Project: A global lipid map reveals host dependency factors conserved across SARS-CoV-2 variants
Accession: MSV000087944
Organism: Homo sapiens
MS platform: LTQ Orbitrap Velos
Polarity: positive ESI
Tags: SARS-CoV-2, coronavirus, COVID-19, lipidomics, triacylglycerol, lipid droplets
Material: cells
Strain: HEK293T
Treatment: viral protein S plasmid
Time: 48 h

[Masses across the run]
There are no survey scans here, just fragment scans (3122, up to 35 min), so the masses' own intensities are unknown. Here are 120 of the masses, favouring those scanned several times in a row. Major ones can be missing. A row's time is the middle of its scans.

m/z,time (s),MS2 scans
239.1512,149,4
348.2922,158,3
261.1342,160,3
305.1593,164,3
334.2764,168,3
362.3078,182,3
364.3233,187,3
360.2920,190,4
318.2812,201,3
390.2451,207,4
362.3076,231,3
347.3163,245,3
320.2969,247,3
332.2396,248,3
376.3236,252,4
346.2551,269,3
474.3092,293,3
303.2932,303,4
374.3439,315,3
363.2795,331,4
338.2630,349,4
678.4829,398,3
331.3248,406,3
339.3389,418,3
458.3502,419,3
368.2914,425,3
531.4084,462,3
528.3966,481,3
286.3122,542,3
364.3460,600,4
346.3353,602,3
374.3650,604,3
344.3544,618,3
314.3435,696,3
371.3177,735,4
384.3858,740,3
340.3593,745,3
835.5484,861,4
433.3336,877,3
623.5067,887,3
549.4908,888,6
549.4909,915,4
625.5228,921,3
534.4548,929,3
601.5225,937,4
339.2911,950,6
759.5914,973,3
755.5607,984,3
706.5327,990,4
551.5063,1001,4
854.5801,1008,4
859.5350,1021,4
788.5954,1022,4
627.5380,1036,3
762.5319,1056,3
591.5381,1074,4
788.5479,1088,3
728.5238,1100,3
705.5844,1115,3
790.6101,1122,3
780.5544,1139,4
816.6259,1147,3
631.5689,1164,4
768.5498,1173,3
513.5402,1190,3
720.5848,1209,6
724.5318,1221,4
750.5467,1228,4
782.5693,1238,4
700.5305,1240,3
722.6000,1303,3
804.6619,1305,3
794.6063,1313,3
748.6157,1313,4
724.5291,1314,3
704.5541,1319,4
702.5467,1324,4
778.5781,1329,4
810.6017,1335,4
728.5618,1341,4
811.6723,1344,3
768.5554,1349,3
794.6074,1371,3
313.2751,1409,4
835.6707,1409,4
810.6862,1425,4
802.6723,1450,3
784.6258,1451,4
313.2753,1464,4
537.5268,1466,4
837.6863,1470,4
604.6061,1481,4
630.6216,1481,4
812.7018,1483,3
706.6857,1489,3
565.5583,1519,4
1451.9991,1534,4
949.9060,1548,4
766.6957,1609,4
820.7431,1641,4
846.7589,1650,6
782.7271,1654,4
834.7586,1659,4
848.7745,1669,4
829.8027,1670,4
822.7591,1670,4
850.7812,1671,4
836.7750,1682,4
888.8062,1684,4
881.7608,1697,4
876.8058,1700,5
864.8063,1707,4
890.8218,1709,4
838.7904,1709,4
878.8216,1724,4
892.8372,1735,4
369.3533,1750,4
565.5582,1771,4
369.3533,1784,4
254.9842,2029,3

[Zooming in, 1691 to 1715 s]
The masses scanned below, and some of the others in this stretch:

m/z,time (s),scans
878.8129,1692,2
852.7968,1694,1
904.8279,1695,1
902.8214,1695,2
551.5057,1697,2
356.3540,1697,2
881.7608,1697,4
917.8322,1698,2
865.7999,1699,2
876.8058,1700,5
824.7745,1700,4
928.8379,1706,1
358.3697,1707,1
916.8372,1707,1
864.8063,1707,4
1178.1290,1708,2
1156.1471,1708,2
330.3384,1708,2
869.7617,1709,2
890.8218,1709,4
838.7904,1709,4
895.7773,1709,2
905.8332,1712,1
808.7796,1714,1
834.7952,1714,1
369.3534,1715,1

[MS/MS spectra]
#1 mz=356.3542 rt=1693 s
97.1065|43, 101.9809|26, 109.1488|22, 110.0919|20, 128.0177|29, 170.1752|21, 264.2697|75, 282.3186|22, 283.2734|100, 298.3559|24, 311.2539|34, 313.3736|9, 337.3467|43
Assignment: The ion is C22H46NO2+. Some main peaks are unassigned, so the spectrum may be mixed.

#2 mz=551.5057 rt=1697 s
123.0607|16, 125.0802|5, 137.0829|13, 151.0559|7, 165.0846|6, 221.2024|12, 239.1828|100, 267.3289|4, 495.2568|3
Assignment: The ion is C35H67O4+. This scan alone may not settle the call. Some main peaks are unassigned, so the spectrum may be mixed.

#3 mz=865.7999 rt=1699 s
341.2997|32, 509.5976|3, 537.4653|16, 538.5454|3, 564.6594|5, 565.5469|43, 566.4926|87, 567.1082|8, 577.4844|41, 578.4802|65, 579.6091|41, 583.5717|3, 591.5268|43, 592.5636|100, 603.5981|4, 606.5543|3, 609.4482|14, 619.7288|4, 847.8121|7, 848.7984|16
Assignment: Tentative composition C53H105N2O6+. This scan alone may not settle the call.

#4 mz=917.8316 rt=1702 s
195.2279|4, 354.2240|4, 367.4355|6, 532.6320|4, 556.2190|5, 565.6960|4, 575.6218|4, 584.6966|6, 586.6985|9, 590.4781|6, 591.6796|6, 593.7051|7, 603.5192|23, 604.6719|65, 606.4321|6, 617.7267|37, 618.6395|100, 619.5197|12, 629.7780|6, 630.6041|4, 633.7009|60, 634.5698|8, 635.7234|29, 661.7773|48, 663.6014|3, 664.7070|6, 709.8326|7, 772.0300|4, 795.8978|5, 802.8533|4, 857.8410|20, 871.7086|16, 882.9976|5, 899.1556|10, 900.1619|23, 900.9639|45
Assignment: Tentative composition C57H109N2O6+. Another ion of the same compound would help confirm this.

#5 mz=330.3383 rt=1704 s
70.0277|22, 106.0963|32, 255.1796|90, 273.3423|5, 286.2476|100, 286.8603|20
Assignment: Tentative composition C20H44NO2+. Some main peaks are unassigned, so the spectrum may be mixed.

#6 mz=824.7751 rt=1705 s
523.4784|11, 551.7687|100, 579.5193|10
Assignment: Tentative composition C51H102NO6+.

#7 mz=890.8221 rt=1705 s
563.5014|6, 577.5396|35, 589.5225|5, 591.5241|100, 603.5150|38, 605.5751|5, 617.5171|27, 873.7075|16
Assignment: The ion is C56H108NO6+.

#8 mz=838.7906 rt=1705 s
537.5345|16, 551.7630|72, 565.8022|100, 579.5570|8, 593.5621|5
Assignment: Tentative composition C52H104NO6+. Some main peaks are unassigned, so the spectrum may be mixed.

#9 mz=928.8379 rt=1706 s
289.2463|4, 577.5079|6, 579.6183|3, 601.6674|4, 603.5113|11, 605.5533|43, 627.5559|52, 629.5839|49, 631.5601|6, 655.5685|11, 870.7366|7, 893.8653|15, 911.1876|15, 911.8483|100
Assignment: The ion is C59H110NO6+.

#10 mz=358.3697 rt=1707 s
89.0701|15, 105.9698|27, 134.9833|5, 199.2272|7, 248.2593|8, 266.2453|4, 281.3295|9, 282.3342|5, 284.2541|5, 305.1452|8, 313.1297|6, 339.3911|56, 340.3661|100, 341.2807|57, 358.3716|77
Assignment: The ion is C22H48NO2+. This scan alone may not settle the call.

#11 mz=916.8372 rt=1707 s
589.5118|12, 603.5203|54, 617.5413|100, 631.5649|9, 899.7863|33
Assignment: Tentative composition C58H110NO6+. (p = 0.86).
Assigned peaks:
589.5118 C37H67NO4+•
617.5413 C39H71NO4+•

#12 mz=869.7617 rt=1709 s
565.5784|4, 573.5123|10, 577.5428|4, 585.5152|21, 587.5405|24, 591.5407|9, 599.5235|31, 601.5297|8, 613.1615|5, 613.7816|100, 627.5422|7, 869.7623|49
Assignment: The ion is C54H102NaO6+. This scan alone may not settle the call. Some main peaks are unassigned, so the spectrum may be mixed.

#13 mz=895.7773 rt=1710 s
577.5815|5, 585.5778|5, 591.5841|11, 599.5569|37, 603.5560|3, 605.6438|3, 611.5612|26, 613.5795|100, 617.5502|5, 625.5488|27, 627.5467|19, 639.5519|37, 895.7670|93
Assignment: The ion is C56H104NaO6+. This scan alone may not settle the call.

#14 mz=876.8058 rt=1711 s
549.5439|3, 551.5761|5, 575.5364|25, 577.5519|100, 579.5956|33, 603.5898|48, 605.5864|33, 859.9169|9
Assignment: The ion is C55H106NO6+. This scan alone may not settle the call.

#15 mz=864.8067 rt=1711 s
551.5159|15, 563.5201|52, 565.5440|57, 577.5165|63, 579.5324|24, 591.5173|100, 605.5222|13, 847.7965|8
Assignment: Tentative composition C54H106NO6+.

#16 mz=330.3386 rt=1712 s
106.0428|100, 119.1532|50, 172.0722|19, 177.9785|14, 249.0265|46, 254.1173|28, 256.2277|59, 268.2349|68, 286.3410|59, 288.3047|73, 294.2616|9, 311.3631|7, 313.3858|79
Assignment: The ion is C20H44NO2+. Some main peaks are unassigned, so the spectrum may be mixed.

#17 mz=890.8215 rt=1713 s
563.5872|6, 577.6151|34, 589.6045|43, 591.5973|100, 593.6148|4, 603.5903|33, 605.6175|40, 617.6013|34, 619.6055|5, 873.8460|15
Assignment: The ion is C56H108NO6+. This scan alone may not settle the call.

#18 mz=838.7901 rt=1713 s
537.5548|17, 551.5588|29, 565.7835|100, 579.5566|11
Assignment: Tentative composition C52H104NO6+. This scan alone may not settle the call.

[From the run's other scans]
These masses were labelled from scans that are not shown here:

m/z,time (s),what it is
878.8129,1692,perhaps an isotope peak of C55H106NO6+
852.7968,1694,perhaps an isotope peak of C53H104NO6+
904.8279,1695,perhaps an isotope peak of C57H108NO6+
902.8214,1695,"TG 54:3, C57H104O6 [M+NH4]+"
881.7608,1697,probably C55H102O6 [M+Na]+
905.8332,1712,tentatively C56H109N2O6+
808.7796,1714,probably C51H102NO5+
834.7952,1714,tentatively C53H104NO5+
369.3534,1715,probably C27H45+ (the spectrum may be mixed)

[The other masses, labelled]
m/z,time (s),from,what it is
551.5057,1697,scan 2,probably C35H67O4+ (the spectrum may be mixed)
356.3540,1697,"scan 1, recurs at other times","probably C22H46NO2+ (the spectrum may be mixed) (perhaps background, or a peak's tail)"
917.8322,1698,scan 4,tentatively C57H109N2O6+
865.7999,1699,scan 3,tentatively C53H105N2O6+
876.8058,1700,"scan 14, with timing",probably [M+NH4]+ of the molecule that gives 881.7608 (C55H102O6)
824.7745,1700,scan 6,tentatively C51H102NO6+
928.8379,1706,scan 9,probably C59H110NO6+
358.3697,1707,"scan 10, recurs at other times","probably C22H48NO2+ (perhaps background, or a peak's tail)"
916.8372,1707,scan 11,tentatively C58H110NO6+
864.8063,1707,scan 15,tentatively C54H106NO6+
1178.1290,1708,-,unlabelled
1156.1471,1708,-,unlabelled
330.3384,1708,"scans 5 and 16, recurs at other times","tentatively C20H44NO2+ (the spectrum may be mixed) (perhaps background, or a peak's tail)"
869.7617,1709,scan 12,probably C54H102NaO6+ (the spectrum may be mixed)
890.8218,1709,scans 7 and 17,probably C56H108NO6+
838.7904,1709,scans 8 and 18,tentatively C52H104NO6+ (the spectrum may be mixed)
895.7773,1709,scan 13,probably C56H104NaO6+

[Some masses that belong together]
- At 1697 s, 2 masses probably come from one molecule, C55H102O6: 881.7608 [M+Na]+ and 876.8058 [M+NH4]+.